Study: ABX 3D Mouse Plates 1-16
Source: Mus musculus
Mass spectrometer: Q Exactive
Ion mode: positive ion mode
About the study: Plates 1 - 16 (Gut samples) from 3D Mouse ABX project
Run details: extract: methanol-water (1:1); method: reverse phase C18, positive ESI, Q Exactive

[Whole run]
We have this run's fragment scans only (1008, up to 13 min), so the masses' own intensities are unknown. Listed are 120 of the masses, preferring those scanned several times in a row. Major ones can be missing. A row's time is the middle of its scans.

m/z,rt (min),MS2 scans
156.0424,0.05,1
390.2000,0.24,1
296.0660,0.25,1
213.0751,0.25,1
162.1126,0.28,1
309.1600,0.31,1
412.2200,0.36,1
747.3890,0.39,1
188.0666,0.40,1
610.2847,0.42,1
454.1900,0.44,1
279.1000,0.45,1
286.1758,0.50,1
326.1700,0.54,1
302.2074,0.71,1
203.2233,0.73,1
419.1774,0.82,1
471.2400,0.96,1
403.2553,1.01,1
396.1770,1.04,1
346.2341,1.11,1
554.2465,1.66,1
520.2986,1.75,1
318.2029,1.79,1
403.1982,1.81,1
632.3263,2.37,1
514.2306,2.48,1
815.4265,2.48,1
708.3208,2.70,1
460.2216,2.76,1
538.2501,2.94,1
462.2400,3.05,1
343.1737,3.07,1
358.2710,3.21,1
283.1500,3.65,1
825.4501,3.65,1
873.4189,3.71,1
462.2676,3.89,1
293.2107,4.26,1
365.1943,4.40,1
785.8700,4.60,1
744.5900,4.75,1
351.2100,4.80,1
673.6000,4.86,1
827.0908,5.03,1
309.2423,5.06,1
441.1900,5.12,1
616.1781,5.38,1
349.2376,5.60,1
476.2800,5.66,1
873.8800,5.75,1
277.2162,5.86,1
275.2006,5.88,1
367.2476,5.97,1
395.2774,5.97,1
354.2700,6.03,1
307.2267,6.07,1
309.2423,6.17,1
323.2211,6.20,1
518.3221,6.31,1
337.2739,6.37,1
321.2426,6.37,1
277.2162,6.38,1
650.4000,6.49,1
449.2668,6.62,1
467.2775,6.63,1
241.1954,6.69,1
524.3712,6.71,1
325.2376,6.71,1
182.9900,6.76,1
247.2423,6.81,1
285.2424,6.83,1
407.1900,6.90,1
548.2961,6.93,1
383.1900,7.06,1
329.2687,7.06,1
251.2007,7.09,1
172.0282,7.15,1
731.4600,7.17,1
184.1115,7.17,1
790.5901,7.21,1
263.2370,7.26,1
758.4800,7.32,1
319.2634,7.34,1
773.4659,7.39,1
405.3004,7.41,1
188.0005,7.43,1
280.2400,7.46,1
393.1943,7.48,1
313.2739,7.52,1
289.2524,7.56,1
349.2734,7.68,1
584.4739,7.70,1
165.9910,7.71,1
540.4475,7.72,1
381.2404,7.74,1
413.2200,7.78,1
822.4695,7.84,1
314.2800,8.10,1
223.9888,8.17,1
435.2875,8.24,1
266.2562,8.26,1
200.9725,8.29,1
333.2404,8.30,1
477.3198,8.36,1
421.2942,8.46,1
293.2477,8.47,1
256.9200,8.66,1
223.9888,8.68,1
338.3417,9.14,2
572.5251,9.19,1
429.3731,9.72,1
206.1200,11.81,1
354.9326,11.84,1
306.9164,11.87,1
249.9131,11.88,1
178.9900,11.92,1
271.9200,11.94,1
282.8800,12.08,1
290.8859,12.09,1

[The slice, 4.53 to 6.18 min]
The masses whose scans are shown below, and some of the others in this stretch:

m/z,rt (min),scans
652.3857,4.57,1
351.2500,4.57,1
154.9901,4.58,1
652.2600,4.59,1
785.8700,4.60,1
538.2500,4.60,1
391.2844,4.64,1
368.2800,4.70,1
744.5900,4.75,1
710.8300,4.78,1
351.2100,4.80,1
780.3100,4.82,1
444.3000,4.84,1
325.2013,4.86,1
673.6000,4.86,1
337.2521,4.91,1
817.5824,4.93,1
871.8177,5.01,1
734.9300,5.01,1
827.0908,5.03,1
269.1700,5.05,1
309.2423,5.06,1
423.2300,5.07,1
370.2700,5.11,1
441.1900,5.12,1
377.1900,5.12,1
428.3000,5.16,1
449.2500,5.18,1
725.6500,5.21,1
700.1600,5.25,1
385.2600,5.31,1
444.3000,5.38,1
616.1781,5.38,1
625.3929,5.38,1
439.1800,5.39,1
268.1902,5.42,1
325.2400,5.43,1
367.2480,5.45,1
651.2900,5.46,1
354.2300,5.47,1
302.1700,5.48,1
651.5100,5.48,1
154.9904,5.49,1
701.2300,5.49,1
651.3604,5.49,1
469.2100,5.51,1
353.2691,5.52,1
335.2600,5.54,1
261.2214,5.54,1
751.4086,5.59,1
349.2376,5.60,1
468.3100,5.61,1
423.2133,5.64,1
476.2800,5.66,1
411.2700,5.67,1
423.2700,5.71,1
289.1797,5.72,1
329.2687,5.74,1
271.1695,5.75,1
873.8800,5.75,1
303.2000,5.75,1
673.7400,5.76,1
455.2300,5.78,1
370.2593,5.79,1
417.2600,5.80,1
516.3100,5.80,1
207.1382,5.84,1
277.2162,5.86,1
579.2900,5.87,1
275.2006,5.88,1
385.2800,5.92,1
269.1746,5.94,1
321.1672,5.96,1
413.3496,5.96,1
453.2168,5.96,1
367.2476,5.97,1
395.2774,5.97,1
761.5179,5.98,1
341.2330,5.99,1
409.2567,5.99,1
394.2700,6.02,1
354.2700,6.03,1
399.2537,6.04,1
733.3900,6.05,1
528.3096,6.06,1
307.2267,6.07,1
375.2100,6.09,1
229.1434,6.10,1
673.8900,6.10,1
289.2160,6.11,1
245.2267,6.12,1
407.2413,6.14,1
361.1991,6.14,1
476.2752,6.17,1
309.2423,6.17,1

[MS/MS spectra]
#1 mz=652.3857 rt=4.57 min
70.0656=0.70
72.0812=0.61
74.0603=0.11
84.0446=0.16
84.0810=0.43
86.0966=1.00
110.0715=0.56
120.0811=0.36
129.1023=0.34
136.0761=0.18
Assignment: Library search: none. Formula candidates: C39H50N5O4+, score 0.08. Low-mass fragments fit 136.0761 C8H10NO+, 129.1023 C6H13N2O+, 120.0811 C8H10N+, 110.0715 C5H8N3+, 86.0966 C5H12N+, 84.0810 C5H10N+, 84.0446 C4H6NO+, 74.0603 C3H8NO+, 72.0812 C4H10N+, 70.0656 C4H8N+.

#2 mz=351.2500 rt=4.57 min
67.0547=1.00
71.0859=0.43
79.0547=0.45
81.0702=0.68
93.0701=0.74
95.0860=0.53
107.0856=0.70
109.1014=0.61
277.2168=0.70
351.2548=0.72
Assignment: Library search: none. Formula: undetermined. Low-mass fragments fit 109.1014 C8H13+, 107.0856 C8H11+, 95.0860 C7H11+, 93.0701 C7H9+, 81.0702 C6H9+, 79.0547 C6H7+, 71.0859 C5H11+, 67.0547 C5H7+.

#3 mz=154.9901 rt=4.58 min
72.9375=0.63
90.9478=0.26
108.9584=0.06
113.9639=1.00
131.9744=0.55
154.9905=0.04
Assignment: Likely inorganic or metal-containing ion.

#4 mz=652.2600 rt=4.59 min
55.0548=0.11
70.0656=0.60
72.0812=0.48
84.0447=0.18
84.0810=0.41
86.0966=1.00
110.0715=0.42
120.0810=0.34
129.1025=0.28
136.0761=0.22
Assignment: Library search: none. Formula: undetermined. Low-mass fragments fit 136.0761 C8H10NO+, 129.1025 C6H13N2O+, 120.0810 C8H10N+, 110.0715 C5H8N3+, 86.0966 C5H12N+, 84.0810 C5H10N+, 84.0447 C4H6NO+, 72.0812 C4H10N+, 70.0656 C4H8N+, 55.0548 C4H7+.

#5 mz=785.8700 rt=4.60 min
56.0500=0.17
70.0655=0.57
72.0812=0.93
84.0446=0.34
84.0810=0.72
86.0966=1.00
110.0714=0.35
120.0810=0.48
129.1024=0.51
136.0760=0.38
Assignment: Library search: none. Formula: undetermined. Low-mass fragments fit 136.0760 C8H10NO+, 129.1024 C6H13N2O+, 120.0810 C8H10N+, 110.0714 C5H8N3+, 86.0966 C5H12N+, 84.0810 C5H10N+, 84.0446 C4H6NO+, 72.0812 C4H10N+, 70.0655 C4H8N+, 56.0500 C3H6N+.

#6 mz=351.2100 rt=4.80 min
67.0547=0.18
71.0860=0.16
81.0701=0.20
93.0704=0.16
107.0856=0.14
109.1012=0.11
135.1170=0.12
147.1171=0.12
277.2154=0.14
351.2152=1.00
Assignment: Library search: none. Formula: undetermined. Low-mass fragments fit 147.1171 C11H15+, 135.1170 C10H15+, 109.1012 C8H13+, 107.0856 C8H11+, 93.0704 C7H9+, 81.0701 C6H9+, 71.0860 C5H11+, 67.0547 C5H7+.

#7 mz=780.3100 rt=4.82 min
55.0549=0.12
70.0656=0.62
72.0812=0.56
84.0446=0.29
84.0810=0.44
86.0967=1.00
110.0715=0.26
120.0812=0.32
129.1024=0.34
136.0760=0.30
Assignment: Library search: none. Formula: undetermined. Low-mass fragments fit 136.0760 C8H10NO+, 129.1024 C6H13N2O+, 120.0812 C8H10N+, 110.0715 C5H8N3+, 86.0967 C5H12N+, 84.0810 C5H10N+, 84.0446 C4H6NO+, 72.0812 C4H10N+, 70.0656 C4H8N+, 55.0549 C4H7+.

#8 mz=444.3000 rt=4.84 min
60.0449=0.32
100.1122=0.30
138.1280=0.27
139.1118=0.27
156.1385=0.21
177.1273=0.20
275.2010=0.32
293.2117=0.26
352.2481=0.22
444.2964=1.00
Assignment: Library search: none. Formula: undetermined. Low-mass fragments fit 156.1385 C9H18NO+, 139.1118 C9H15O+, 138.1280 C9H16N+, 100.1122 C6H14N+, 60.0449 C2H6NO+.

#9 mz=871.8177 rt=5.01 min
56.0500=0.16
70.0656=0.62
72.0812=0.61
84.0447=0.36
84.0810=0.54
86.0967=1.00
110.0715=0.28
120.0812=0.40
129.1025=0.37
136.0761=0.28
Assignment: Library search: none. Formula: undetermined. Low-mass fragments fit 136.0761 C8H10NO+, 129.1025 C6H13N2O+, 120.0812 C8H10N+, 110.0715 C5H8N3+, 86.0967 C5H12N+, 84.0810 C5H10N+, 84.0447 C4H6NO+, 72.0812 C4H10N+, 70.0656 C4H8N+, 56.0500 C3H6N+.

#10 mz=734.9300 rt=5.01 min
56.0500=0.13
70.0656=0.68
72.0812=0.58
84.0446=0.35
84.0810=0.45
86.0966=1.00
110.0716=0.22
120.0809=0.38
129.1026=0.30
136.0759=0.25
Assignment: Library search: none. Formula: undetermined. Low-mass fragments fit 136.0759 C8H10NO+, 129.1026 C6H13N2O+, 120.0809 C8H10N+, 110.0716 C5H8N3+, 86.0966 C5H12N+, 84.0810 C5H10N+, 84.0446 C4H6NO+, 72.0812 C4H10N+, 70.0656 C4H8N+, 56.0500 C3H6N+.

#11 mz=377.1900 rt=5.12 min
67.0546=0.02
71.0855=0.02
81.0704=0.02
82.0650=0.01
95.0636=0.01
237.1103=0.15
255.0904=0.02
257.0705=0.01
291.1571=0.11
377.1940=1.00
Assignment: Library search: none. Formula: undetermined. Low-mass fragments fit 82.0650 C5H8N+, 81.0704 C6H9+, 71.0855 C5H11+, 67.0546 C5H7+.

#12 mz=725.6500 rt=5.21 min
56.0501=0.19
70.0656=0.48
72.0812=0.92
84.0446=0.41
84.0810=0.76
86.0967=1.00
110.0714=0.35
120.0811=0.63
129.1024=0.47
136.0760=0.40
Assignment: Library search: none. Formula: undetermined. Low-mass fragments fit 136.0760 C8H10NO+, 129.1024 C6H13N2O+, 120.0811 C8H10N+, 110.0714 C5H8N3+, 86.0967 C5H12N+, 84.0810 C5H10N+, 84.0446 C4H6NO+, 72.0812 C4H10N+, 70.0656 C4H8N+, 56.0501 C3H6N+.

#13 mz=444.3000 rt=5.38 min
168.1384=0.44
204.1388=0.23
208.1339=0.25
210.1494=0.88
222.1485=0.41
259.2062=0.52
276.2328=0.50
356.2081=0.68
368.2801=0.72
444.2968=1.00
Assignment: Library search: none. Formula: undetermined. Low-mass fragments fit 168.1384 C10H18NO+.

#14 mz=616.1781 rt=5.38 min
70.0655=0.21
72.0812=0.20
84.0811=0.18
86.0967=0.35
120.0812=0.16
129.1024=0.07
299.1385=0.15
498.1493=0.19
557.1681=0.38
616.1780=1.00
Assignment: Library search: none. Formula candidates: C28H30N3O13+, score 0.32. Low-mass fragments fit 129.1024 C6H13N2O+, 120.0812 C8H10N+, 86.0967 C5H12N+, 84.0811 C5H10N+, 72.0812 C4H10N+, 70.0655 C4H8N+.

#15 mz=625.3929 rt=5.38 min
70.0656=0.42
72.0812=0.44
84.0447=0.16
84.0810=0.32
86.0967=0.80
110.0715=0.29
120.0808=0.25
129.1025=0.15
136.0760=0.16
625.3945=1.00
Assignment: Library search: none. Formula candidates: C30H53N6O8+, score 0.23. Low-mass fragments fit 136.0760 C8H10NO+, 129.1025 C6H13N2O+, 120.0808 C8H10N+, 110.0715 C5H8N3+, 86.0967 C5H12N+, 84.0810 C5H10N+, 84.0447 C4H6NO+, 72.0812 C4H10N+, 70.0656 C4H8N+.

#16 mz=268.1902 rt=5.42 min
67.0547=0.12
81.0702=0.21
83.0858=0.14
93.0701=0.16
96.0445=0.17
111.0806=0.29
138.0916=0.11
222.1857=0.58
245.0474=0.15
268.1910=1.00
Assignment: C15H26NO3+; most likely C15H25NO3 as [M+H]+. No structure assigned.
Peaks:
  67.0547 C5H7+
  81.0702 C6H9+
  83.0858 C6H11+
  93.0701 C7H9+
  96.0445 C5H6NO+
  111.0806 C7H11O+
  138.0916 C8H12NO+
  222.1857 C14H24NO+ (CH2O2 lost)
  268.1910 C15H26NO3+ precursor

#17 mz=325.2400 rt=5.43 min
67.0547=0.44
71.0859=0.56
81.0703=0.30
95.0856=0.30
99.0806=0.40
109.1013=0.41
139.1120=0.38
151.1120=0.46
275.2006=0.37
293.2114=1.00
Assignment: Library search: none. Formula: undetermined. Low-mass fragments fit 109.1013 C8H13+, 99.0806 C6H11O+, 95.0856 C7H11+, 81.0703 C6H9+, 71.0859 C5H11+, 67.0547 C5H7+.

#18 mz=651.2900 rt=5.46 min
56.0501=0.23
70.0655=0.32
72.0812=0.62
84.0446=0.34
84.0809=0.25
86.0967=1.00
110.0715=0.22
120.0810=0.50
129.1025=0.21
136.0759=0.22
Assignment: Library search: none. Formula: undetermined. Low-mass fragments fit 136.0759 C8H10NO+, 129.1025 C6H13N2O+, 120.0810 C8H10N+, 110.0715 C5H8N3+, 86.0967 C5H12N+, 84.0809 C5H10N+, 84.0446 C4H6NO+, 72.0812 C4H10N+, 70.0655 C4H8N+, 56.0501 C3H6N+.

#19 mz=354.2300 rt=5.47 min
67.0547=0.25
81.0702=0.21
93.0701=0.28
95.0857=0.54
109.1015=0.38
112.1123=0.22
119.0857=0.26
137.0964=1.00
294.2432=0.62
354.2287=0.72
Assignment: Tentative composition C19H32NO5+.
Peaks:
  67.0547 C5H7+
  81.0702 C6H9+
  93.0701 C7H9+
  95.0857 C7H11+
  109.1015 C8H13+
  112.1123 C7H14N+
  119.0857 C9H11+
  137.0964 C9H13O+
  354.2287 C19H32NO5+ precursor

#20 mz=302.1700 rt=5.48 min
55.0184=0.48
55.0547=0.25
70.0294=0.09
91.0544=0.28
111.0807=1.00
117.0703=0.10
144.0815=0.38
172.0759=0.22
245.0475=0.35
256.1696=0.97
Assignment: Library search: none. Formula: undetermined. Low-mass fragments fit 144.0815 C10H10N+, 117.0703 C9H9+, 111.0807 C7H11O+, 91.0544 C7H7+, 70.0294 C3H4NO+, 55.0547 C4H7+, 55.0184 C3H3O+.

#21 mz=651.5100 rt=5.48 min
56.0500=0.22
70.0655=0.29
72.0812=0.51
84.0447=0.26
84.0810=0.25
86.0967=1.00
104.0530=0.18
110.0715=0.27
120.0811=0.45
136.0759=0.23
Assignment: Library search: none. Formula: undetermined. Low-mass fragments fit 136.0759 C8H10NO+, 120.0811 C8H10N+, 110.0715 C5H8N3+, 86.0967 C5H12N+, 84.0810 C5H10N+, 84.0447 C4H6NO+, 72.0812 C4H10N+, 70.0655 C4H8N+, 56.0500 C3H6N+.

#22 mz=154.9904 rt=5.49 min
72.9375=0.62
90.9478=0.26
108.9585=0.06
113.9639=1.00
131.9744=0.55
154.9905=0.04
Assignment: Likely inorganic or metal-containing ion.

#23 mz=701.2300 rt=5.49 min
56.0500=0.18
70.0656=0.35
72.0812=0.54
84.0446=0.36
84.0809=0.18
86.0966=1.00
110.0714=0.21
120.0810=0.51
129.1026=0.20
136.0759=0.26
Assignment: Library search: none. Formula candidates: C32H37N4O14+, score 0.09. Low-mass fragments fit 136.0759 C8H10NO+, 129.1026 C6H13N2O+, 120.0810 C8H10N+, 110.0714 C5H8N3+, 86.0966 C5H12N+, 84.0809 C5H10N+, 84.0446 C4H6NO+, 72.0812 C4H10N+, 70.0656 C4H8N+, 56.0500 C3H6N+.

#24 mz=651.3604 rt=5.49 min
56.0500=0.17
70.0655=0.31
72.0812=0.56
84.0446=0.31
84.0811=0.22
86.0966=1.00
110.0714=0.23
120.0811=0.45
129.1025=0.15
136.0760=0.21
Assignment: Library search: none. Formula candidates: C32H51N4O10+, score 0.15. Low-mass fragments fit 136.0760 C8H10NO+, 129.1025 C6H13N2O+, 120.0811 C8H10N+, 110.0714 C5H8N3+, 86.0966 C5H12N+, 84.0811 C5H10N+, 84.0446 C4H6NO+, 72.0812 C4H10N+, 70.0655 C4H8N+, 56.0500 C3H6N+.

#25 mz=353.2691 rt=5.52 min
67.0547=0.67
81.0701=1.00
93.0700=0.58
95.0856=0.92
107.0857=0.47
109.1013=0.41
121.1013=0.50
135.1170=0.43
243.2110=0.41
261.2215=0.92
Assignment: A weak lead: MG 18:3, C21H36O4, [M+H]+.
Peaks:
  67.0547 C5H7+
  81.0701 C6H9+
  93.0700 C7H9+
  95.0856 C7H11+
  107.0857 C8H11+
  109.1013 C8H13+
  121.1013 C9H13+
  135.1170 C10H15+
  243.2110 C18H27+
  261.2215 C18H29O+ (C3H8O3 lost)

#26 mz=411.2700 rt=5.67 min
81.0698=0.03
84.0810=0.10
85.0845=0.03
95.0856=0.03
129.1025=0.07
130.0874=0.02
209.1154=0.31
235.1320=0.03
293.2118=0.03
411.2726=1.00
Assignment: Tentative composition C19H41NO6P+. The selected precursor is its M+1 isotope peak.

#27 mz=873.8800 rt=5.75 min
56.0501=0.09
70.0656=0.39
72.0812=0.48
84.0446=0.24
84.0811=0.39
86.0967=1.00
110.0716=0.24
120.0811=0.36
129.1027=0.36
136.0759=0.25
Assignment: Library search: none. Formula: undetermined. Low-mass fragments fit 136.0759 C8H10NO+, 129.1027 C6H13N2O+, 120.0811 C8H10N+, 110.0716 C5H8N3+, 86.0967 C5H12N+, 84.0811 C5H10N+, 84.0446 C4H6NO+, 72.0812 C4H10N+, 70.0656 C4H8N+, 56.0501 C3H6N+.

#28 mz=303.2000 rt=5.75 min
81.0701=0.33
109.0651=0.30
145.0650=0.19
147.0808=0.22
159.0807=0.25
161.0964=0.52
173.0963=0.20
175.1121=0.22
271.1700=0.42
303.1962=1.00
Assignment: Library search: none. Formula: undetermined. Low-mass fragments fit 81.0701 C6H9+.

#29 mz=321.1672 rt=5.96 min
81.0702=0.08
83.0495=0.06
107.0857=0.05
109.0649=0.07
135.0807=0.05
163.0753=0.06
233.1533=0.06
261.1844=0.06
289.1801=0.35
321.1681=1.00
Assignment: Ion formula C16H26NaO5+; adduct and structure open. Another ion of the same compound would help confirm this.
Peaks:
  81.0702 C6H9+
  83.0495 C5H7O+
  107.0857 C8H11+
  109.0649 C7H9O+
  135.0807 C9H11O+
  163.0753 C10H11O2+
  233.1533 C15H21O2+
  321.1681 C16H26NaO5+ precursor

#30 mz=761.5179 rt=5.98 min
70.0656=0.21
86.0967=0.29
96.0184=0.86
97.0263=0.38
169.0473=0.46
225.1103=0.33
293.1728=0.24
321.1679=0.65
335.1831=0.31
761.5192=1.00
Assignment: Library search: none. Formula: undetermined. Low-mass fragments fit 86.0967 C5H12N+, 70.0656 C4H8N+.

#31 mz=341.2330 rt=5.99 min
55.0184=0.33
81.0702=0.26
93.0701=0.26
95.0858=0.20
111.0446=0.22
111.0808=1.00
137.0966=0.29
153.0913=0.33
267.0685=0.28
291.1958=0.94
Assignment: Ion formula C19H33O5+; adduct and structure open.
Peaks:
  55.0184 C3H3O+
  81.0702 C6H9+
  93.0701 C7H9+
  95.0858 C7H11+
  111.0446 C6H7O2+
  111.0808 C7H11O+
  137.0966 C9H13O+
  153.0913 C9H13O2+
  291.1958 C18H27O3+

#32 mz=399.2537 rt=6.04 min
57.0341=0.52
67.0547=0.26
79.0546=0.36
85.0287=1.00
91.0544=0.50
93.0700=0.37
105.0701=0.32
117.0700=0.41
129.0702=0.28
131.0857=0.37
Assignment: Tentative composition C25H35O4+.
Peaks:
  57.0341 C3H5O+
  67.0547 C5H7+
  79.0546 C6H7+
  85.0287 C4H5O2+
  91.0544 C7H7+
  93.0700 C7H9+
  105.0701 C8H9+
  117.0700 C9H9+
  129.0702 C10H9+
  131.0857 C10H11+

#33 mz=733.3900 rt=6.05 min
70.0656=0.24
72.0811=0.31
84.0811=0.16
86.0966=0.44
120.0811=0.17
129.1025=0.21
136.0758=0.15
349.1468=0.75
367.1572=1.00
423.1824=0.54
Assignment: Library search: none. Formula: undetermined. Low-mass fragments fit 136.0758 C8H10NO+, 129.1025 C6H13N2O+, 120.0811 C8H10N+, 86.0966 C5H12N+, 84.0811 C5H10N+, 72.0811 C4H10N+, 70.0656 C4H8N+.

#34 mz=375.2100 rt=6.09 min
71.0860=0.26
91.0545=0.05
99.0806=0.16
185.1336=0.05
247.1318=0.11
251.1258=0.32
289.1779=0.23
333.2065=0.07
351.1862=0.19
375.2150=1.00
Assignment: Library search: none. Formula: undetermined. Low-mass fragments fit 99.0806 C6H11O+, 91.0545 C7H7+, 71.0860 C5H11+.

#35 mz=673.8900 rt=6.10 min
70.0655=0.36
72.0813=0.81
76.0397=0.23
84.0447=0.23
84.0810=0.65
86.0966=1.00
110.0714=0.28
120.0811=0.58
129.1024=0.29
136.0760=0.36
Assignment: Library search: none. Formula: undetermined. Low-mass fragments fit 136.0760 C8H10NO+, 129.1024 C6H13N2O+, 120.0811 C8H10N+, 110.0714 C5H8N3+, 86.0966 C5H12N+, 84.0810 C5H10N+, 84.0447 C4H6NO+, 76.0397 C2H6NO2+, 72.0813 C4H10N+, 70.0655 C4H8N+.

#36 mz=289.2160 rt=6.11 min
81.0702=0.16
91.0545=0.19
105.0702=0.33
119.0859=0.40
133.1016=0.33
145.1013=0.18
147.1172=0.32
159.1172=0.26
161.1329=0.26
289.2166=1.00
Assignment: Ion formula C19H29O2+; adduct and structure open.
Peaks:
  81.0702 C6H9+
  91.0545 C7H7+
  105.0702 C8H9+
  119.0859 C9H11+
  133.1016 C10H13+
  145.1013 C11H13+
  147.1172 C11H15+
  159.1172 C12H15+
  161.1329 C12H17+
  289.2166 C19H29O2+ precursor

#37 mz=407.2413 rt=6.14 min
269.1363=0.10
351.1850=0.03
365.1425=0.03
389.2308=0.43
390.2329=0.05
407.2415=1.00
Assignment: C21H36NaO6+; most likely C21H36O6 as [M+Na]+. No structure assigned.
Peaks:
  269.1363 C12H22NaO5+
  389.2308 C21H34NaO5+ (H2O lost)
  407.2415 C21H36NaO6+ precursor

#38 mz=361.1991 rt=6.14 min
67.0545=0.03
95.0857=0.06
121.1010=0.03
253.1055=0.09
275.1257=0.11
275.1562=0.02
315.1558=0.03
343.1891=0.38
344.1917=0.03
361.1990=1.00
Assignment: C19H30NaO5+; most likely C19H30O5 as [M+Na]+. No structure assigned.
Peaks:
  67.0545 C5H7+
  95.0857 C7H11+
  121.1010 C9H13+
  253.1055 C11H18NaO5+
  275.1257 C14H20NaO4+ (C5H10O lost)
  343.1891 C19H28NaO4+ (H2O lost)
  361.1990 C19H30NaO5+ precursor

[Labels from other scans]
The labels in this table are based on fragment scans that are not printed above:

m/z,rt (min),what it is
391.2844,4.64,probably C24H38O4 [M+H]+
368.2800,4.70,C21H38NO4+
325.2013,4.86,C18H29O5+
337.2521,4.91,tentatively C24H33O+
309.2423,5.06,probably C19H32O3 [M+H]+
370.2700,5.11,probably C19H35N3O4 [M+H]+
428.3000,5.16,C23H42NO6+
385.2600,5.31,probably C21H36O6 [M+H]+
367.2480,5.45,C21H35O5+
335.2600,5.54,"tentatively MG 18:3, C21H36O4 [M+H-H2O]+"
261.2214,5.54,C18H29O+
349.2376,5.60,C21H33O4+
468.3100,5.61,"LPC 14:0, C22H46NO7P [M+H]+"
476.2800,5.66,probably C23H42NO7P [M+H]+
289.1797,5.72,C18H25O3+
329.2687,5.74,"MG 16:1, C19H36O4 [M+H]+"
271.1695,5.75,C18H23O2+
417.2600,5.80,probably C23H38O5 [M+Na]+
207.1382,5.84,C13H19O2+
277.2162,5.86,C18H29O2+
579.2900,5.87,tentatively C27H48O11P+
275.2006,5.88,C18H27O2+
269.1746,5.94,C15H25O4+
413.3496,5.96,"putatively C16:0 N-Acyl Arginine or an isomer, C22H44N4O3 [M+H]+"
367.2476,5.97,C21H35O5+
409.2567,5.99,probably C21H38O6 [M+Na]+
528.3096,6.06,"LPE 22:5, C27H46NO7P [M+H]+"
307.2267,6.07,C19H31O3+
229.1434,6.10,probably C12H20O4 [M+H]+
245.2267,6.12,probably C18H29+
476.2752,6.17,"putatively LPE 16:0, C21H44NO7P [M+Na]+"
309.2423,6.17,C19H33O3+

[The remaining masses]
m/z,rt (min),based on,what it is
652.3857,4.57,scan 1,unknown
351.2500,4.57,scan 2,unknown
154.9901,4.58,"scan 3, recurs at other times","probably an inorganic or metal-containing ion (perhaps background, or a peak's tail)"
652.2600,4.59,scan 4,unknown
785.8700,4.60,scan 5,unknown
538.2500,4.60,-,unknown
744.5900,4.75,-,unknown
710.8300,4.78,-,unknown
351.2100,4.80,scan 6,unknown
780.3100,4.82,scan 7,unknown
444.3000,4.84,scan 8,unknown
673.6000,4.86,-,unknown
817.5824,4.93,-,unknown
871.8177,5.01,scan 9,unknown
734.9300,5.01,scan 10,unknown
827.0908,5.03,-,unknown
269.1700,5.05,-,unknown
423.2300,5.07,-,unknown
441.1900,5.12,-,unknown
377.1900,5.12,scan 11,unknown
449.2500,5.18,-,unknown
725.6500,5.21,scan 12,unknown
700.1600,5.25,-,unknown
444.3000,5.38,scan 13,unknown
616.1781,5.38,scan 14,unknown
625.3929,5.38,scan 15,unknown
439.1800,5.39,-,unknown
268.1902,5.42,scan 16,probably C15H25NO3 [M+H]+
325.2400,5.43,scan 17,unknown
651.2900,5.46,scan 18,unknown
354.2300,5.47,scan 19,tentatively C19H32NO5+
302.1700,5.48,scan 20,unknown
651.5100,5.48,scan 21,unknown
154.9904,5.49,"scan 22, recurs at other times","probably an inorganic or metal-containing ion (perhaps background, or a peak's tail)"
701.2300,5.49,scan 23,unknown
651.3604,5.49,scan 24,unknown
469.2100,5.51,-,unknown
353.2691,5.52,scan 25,"tentatively MG 18:3, C21H36O4 [M+H]+"
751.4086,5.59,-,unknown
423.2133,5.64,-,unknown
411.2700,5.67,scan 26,perhaps an isotope peak of C19H41NO6P+
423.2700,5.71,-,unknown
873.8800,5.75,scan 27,unknown
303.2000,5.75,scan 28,unknown
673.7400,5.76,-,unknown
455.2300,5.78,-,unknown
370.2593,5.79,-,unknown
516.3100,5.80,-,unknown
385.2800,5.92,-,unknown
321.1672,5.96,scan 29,probably C16H26NaO5+
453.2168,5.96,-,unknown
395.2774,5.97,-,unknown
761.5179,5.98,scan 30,unknown
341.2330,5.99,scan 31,C19H33O5+
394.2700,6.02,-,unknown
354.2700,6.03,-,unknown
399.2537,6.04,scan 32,tentatively C25H35O4+
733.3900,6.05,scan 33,unknown
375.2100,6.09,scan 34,unknown
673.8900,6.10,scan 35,unknown
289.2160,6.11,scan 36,C19H29O2+
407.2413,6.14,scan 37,probably C21H36O6 [M+Na]+
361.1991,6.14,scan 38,probably C19H30O5 [M+Na]+